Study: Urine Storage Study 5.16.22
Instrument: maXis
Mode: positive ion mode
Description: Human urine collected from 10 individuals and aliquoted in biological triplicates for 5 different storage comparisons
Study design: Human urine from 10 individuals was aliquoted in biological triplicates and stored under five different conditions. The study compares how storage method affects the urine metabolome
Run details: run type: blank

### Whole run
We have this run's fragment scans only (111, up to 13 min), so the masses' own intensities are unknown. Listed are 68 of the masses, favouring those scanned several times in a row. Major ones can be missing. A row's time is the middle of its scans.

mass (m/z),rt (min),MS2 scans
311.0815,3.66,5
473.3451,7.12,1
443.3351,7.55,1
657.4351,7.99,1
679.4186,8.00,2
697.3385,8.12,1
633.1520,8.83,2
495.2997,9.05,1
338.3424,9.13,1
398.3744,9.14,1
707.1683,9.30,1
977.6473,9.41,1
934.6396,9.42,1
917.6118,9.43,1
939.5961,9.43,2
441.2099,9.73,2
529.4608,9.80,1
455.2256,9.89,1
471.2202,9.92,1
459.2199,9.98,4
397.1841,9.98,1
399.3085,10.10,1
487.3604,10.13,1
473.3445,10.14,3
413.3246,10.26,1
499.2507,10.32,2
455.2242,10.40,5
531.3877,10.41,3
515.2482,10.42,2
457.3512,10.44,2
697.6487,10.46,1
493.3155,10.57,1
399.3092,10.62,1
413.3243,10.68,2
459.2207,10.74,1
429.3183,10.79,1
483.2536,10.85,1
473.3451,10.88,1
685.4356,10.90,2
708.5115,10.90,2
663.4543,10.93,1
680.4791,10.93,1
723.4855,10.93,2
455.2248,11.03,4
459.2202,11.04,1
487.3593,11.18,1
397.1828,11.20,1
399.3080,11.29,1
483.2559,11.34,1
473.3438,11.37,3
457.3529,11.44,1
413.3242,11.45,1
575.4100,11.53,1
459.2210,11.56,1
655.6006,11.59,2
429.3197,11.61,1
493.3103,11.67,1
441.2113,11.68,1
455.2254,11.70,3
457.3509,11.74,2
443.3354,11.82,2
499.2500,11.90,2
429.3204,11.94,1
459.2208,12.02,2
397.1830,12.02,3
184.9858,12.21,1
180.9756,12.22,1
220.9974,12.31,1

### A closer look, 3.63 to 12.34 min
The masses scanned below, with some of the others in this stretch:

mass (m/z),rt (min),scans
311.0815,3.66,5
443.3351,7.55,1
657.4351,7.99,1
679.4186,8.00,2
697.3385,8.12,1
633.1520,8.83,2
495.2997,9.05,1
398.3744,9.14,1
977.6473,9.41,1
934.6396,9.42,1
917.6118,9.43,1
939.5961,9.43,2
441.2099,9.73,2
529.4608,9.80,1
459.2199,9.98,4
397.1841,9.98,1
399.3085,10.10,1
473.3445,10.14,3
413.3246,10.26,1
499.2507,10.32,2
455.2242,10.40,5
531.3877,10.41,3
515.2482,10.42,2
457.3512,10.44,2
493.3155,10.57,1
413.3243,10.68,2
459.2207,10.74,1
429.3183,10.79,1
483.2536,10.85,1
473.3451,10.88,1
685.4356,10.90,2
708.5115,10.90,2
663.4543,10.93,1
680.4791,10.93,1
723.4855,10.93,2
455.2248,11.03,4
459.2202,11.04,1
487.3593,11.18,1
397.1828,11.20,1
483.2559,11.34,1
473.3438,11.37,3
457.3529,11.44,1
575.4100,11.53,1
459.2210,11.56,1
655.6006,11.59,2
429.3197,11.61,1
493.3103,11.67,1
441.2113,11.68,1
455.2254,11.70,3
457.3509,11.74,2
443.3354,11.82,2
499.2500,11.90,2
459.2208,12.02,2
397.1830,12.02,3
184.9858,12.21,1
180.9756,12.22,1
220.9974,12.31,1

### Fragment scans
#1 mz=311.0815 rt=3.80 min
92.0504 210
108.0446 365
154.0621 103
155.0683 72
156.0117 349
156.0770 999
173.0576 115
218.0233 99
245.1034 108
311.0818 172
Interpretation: Likely Sulfadimethoxine, COc1cc(NS(=O)(=O)c2ccc(N)cc2)nc(OC)n1 (C12H14N4O4S, [M+H]+).
Ranked candidates for C12H14N4O4S [M+H]+: 0.79 Sulfadimethoxine, COc1cc(NS(=O)(=O)c2ccc(N)cc2)nc(OC)n1; 0.09 sulphamoprine, COc1cc(OC)nc(NS(=O)(=O)c2ccc(N)cc2)n1; 0.05 Sulfadoxine, COc1ncnc(NS(=O)(=O)c2ccc(N)cc2)c1OC; 0.07 other
Fragment ions: 311.0818: C12H15N4O4S+ (precursor); 245.1034: C12H13N4O2+; 218.0233: C6H8N3O4S+ (piece *S(=O)(=O)Nc1cc(OC)nc(OC)n1); 156.0770: C6H10N3O2+ (piece *Nc1cc(OC)nc(OC)n1); 156.0117: C6H6NO2S+ (piece *S(=O)(=O)c1ccc(N)cc1); 108.0446: C6H6NO+; 92.0504: C6H6N+ (piece *c1ccc(N)cc1)

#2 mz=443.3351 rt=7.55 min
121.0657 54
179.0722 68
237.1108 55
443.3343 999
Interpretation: Ion formula C23H48NaO6+; adduct and structure open. Another ion of the same compound would help confirm this.

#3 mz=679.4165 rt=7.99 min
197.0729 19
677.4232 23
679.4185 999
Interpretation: Ion formula C39H60NaO8+; adduct and structure open. Another ion of the same compound would help confirm this.

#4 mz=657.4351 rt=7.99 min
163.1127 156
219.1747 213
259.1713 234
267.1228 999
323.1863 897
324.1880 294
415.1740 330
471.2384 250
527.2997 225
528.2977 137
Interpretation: Tentatively CC(C)(C)c1cc(CCC(=O)OCC(CO)(CO)COC(=O)CCc2cc(C(C)(C)C)c(O)c(C(C)(C)C)c2)cc(C(C)(C)C)c1O (C39H60O8, [M+H]+).
Ranked candidates for C39H60O8 [M+H]+: 0.64 CC(C)(C)c1cc(CCC(=O)OCC(CO)(CO)COC(=O)CCc2cc(C(C)(C)C)c(O)c(C(C)(C)C)c2)cc(C(C)(C)C)c1O; 0.07 CC(C)(C)c1cc(CCC(=O)OCC(C)(COC(=O)CCc2cc(C(C)(C)C)c(O)c(C(C)(C)C)c2)C(O)O)cc(C(C)(C)C)c1O; 0.29 other
Fragment ions: 527.2997: C31H43O7+; 471.2384: C27H35O7+; 415.1740: C23H27O7+; 323.1863: C18H27O5+; 267.1228: C14H19O5+; 219.1747: C15H23O+; 163.1127: C11H15O+

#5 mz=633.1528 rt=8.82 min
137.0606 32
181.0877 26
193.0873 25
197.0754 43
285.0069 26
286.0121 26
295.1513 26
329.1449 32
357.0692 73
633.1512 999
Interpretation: Likely siloxane background ion. A better scan would help confirm this.

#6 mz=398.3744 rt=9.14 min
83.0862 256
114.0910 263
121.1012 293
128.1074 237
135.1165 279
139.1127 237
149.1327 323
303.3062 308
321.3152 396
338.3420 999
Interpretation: Fragments with one fitting formula: 149.1327 C11H17+, 139.1127 C9H15O+, 135.1165 C10H15+, 121.1012 C9H13+, 83.0862 C6H11+. Formula candidates: C23H48N3O2+ 0.22. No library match.

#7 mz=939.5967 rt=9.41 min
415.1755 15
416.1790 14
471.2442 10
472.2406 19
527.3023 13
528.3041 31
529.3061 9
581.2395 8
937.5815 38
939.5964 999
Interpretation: Best ion formula, uncertain: C56H84NaO10+. Another ion of the same compound would help confirm this.
Fragment ions: 939.5964: C56H84NaO10+ (precursor); 581.2395: C32H37O10+; 527.3023: C31H43O7+; 415.1755: C23H27O7+

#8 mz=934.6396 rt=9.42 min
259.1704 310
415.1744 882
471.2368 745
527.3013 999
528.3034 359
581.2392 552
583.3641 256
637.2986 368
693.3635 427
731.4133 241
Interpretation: Best ion formula, uncertain: C56H88NO10+. A better scan would help confirm this.
Fragment ions: 693.3635: C40H53O10+; 637.2986: C36H45O10+; 581.2392: C32H37O10+; 527.3013: C31H43O7+; 471.2368: C27H35O7+; 415.1744: C23H27O7+; 259.1704: C17H23O2+

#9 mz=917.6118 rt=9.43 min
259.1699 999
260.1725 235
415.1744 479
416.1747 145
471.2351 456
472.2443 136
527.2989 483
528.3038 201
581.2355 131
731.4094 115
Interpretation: Likely CC(C)(C)c1cc(CCC(=O)OCC(CO)(COC(=O)CCc2cc(C(C)(C)C)c(O)c(C(C)(C)C)c2)COC(=O)CCc2cc(C(C)(C)C)c(O)c(C(C)(C)C)c2)cc(C(C)(C)C)c1O (C56H84O10, [M+H]+).
Ranked candidates for C56H84O10 [M+H]+: 0.72 CC(C)(C)c1cc(CCC(=O)OCC(CO)(COC(=O)CCc2cc(C(C)(C)C)c(O)c(C(C)(C)C)c2)COC(=O)CCc2cc(C(C)(C)C)c(O)c(C(C)(C)C)c2)cc(C(C)(C)C)c1O; 0.28 other
Fragment ions: 731.4094: C44H59O9+; 581.2355: C32H37O10+; 527.2989: C31H43O7+; 471.2351: C27H35O7+; 415.1744: C23H27O7+; 259.1699: C17H23O2+

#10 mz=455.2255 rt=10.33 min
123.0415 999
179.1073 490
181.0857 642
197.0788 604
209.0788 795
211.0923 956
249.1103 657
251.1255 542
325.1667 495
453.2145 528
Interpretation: Best ion formula, uncertain: C21H36NaO9+. The call may need more than this one scan.
Fragment ions: 211.0923: C9H16NaO4+; 181.0857: C10H13O3+; 179.1073: C11H15O2+

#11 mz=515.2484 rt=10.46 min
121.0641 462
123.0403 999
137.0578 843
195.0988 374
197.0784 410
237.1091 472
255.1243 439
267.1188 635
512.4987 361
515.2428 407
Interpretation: Best ion formula, uncertain: C21H35N6O9+. The call may need more than this one scan.
Fragment ions: 515.2428: C21H35N6O9+ (precursor); 255.1243: C14H15N4O+; 195.0988: C7H11N6O+; 121.0641: C8H9O+

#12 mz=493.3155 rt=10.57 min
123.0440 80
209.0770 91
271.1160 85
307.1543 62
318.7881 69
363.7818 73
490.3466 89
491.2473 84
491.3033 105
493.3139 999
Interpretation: Best ion formula, uncertain: C26H46NaO7+. Another ion of the same compound would help confirm this.

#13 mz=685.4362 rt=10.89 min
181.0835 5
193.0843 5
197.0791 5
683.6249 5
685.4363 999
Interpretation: Best ion formula, uncertain: C42H63NaO4P+. Another ion of the same compound would help confirm this.

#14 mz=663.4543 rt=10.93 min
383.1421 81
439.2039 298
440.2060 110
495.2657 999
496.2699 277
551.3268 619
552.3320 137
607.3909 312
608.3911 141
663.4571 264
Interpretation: C42H63O4P, seen as [M+H]+. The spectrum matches Tris(2,4-di-tert-butylphenyl)phosphate, CC(C)(C)c1ccc(OP(=O)(Oc2ccc(C(C)(C)C)cc2C(C)(C)C)Oc2ccc(C(C)(C)C)cc2C(C)(C)C)c(C(C)(C)C)c1 (MSI level 2).
Fragment ions: 663.4571: C42H64O4P+ (precursor); 607.3909: C38H56O4P+; 551.3268: C34H48O4P+; 495.2657: C30H40O4P+; 439.2039: C26H32O4P+; 383.1421: C22H24O4P+

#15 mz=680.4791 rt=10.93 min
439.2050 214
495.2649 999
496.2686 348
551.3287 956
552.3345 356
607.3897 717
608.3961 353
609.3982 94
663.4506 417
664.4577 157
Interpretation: Comes out with scan 14, and the two masses fit one molecule, C42H63O4P, as [M+H]+ there and [M+NH4]+ here. Likely Tris(2,4-di-tert-butylphenyl)phosphate, CC(C)(C)c1ccc(OP(=O)(Oc2ccc(C(C)(C)C)cc2C(C)(C)C)Oc2ccc(C(C)(C)C)cc2C(C)(C)C)c(C(C)(C)C)c1 (C42H63O4P, [M+NH4]+). Likely class: Organic phosphoric acids and derivatives.
Ranked candidates for C42H63O4P [M+NH4]+: 0.80 Tris(2,4-di-tert-butylphenyl)phosphate, CC(C)(C)c1ccc(OP(=O)(Oc2ccc(C(C)(C)C)cc2C(C)(C)C)Oc2ccc(C(C)(C)C)cc2C(C)(C)C)c(C(C)(C)C)c1; 0.20 other
Fragment ions: 663.4506: C42H64O4P+; 607.3897: C38H56O4P+; 551.3287: C34H48O4P+; 495.2649: C30H40O4P+; 439.2050: C26H32O4P+

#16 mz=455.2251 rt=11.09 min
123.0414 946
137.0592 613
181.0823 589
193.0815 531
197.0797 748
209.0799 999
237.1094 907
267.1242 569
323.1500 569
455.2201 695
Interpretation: Best ion formula, uncertain: C23H31N6O2S+. A better scan would help confirm this.
Fragment ions: 455.2201: C23H31N6O2S+ (precursor); 237.1094: C9H13N6O2+; 193.0815: C7H9N6O+; 181.0823: C6H9N6O+

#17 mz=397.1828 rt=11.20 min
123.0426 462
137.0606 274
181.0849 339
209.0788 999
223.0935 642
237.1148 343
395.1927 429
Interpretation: Best ion formula, uncertain: C18H30NaO8+. A better scan would help confirm this.
Ranked candidates for C18H30O8 [M+Na]+: 0.27 tetraethyl hexane-1,1,6,6-tetracarboxylate, CCOC(=O)C(CCCCC(C(=O)OCC)C(=O)OCC)C(=O)OCC; 0.73 other
Fragment ions: 223.0935: C10H16NaO4+; 181.0849: C10H13O3+; 137.0606: C8H9O2+

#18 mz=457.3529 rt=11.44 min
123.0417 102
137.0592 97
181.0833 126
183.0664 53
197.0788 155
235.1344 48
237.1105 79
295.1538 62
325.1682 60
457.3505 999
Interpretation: Best ion formula, uncertain: C26H49O6+. A better scan would help confirm this.

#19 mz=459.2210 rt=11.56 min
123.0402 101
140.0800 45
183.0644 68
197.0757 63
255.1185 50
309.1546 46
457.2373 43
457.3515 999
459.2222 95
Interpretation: Best ion formula, uncertain: C20H36NaO10+. Another ion of the same compound would help confirm this. Some main peaks are unassigned, so the spectrum may be mixed.

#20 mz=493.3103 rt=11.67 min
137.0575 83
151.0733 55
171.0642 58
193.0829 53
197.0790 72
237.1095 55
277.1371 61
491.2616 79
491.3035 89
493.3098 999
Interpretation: Best ion formula, uncertain: C26H46NaO7+. A better scan would help confirm this.
Fragment ions: 193.0829: C9H14NaO3+; 171.0642: C8H11O4+; 151.0733: C7H12NaO2+; 137.0575: C6H10NaO2+

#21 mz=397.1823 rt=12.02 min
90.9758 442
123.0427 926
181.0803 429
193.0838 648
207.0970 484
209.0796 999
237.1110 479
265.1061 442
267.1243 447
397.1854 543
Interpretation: Ion C18H30NaO8+, likely [M+Na]+ of C18H30O8; structure open. A better scan would help confirm this.
Fragment ions: 397.1854: C18H30NaO8+ (precursor); 267.1243: C14H19O5+; 265.1061: C12H18NaO5+; 207.0970: C10H16NaO3+

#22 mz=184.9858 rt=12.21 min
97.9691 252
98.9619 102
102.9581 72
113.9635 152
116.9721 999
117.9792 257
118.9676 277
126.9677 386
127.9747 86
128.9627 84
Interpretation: Likely inorganic or metal-containing ion.

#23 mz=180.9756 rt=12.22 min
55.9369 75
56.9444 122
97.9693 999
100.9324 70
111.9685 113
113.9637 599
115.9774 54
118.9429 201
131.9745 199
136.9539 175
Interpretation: Likely inorganic or metal-containing ion.

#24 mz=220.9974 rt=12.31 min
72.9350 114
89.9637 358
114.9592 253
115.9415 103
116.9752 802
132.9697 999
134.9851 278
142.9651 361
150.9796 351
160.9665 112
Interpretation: Likely inorganic or metal-containing ion.

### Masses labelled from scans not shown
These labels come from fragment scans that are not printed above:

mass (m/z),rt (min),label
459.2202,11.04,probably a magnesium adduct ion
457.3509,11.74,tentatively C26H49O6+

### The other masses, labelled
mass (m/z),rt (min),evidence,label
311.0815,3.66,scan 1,"likely Sulfadimethoxine, C12H14N4O4S [M+H]+, often an added standard"
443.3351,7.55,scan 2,probably C23H48NaO6+
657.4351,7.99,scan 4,"tentatively CC(C)(C)c1cc(CCC(=O)OCC(CO)(CO)COC(=O)CCc2cc(C(C)(C)C)c(O)c(C(C)(C)C)c2)cc(C(C)(C)C)c1O, C39H60O8 [M+H]+, usually a lab contaminant"
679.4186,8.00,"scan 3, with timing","probably [M+Na]+ of the molecule that gives 657.4351 (C39H60O8), usually a lab contaminant"
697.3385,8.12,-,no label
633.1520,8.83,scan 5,probably a siloxane background ion
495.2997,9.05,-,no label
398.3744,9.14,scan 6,no label
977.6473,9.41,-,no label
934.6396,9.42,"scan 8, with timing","probably [M+NH4]+ of the molecule that gives 917.6118 (C56H84O10), usually a lab contaminant"
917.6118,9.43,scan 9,"likely CC(C)(C)c1cc(CCC(=O)OCC(CO)(COC(=O)CCc2cc(C(C)(C)C)c(O)c(C(C)(C)C)c2)COC(=O)CCc2cc(C(C)(C)C)c(O)c(C(C)(C)C)c2)cc(C(C)(C)C)c1O, C56H84O10 [M+H]+, usually a lab contaminant"
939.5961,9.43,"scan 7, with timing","probably [M+Na]+ of the molecule that gives 917.6118 (C56H84O10), usually a lab contaminant"
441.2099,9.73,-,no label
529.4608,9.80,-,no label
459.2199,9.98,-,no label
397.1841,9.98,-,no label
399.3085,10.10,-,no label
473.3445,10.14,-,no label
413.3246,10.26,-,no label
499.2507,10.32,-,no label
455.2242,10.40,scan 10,tentatively C21H36NaO9+
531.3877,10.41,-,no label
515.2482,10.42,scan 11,tentatively C21H35N6O9+
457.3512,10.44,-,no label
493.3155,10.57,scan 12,tentatively C26H46NaO7+
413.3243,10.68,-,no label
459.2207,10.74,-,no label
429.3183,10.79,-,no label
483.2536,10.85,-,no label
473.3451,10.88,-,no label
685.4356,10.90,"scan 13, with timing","probably [M+Na]+ of the molecule that gives 663.4543 (putatively Tris(2,4-di-tert-butylphenyl)phosphate), usually a lab contaminant"
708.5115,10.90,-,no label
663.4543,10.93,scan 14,"putatively Tris(2,4-di-tert-butylphenyl)phosphate, C42H63O4P [M+H]+, usually a lab contaminant"
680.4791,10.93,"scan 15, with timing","probably [M+NH4]+ of the molecule that gives 663.4543 (putatively Tris(2,4-di-tert-butylphenyl)phosphate), usually a lab contaminant"
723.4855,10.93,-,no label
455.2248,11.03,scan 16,tentatively C23H31N6O2S+
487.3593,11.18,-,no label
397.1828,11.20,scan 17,tentatively C18H30NaO8+
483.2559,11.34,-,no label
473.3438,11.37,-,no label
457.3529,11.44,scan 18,tentatively C26H49O6+
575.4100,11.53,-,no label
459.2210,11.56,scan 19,tentatively C20H36NaO10+ (the spectrum may be mixed)
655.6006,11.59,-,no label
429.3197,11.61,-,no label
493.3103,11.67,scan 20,tentatively C26H46NaO7+
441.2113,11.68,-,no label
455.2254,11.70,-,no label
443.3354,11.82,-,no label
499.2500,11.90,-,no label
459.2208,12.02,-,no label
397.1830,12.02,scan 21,probably C18H30O8 [M+Na]+
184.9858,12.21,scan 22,probably an inorganic or metal-containing ion
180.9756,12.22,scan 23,probably an inorganic or metal-containing ion
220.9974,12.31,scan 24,probably an inorganic or metal-containing ion

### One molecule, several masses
- At 7.99 min, 2 masses probably come from one molecule, tentatively CC(C)(C)c1cc(CCC(=O)OCC(CO)(CO)COC(=O)CCc2cc(C(C)(C)C)c(O)c(C(C)(C)C)c2)cc(C(C)(C)C)c1O (C39H60O8), usually a lab contaminant: 657.4351 [M+H]+ and 679.4186 [M+Na]+.
- At 9.43 min, 3 masses probably come from one molecule, likely CC(C)(C)c1cc(CCC(=O)OCC(CO)(COC(=O)CCc2cc(C(C)(C)C)c(O)c(C(C)(C)C)c2)COC(=O)CCc2cc(C(C)(C)C)c(O)c(C(C)(C)C)c2)cc(C(C)(C)C)c1O (C56H84O10), usually a lab contaminant: 917.6118 [M+H]+, 939.5961 [M+Na]+ and 934.6396 [M+NH4]+.
- At 10.93 min, 3 masses probably come from one molecule, putatively Tris(2,4-di-tert-butylphenyl)phosphate (C42H63O4P), usually a lab contaminant: 663.4543 [M+H]+, 685.4356 [M+Na]+ and 680.4791 [M+NH4]+.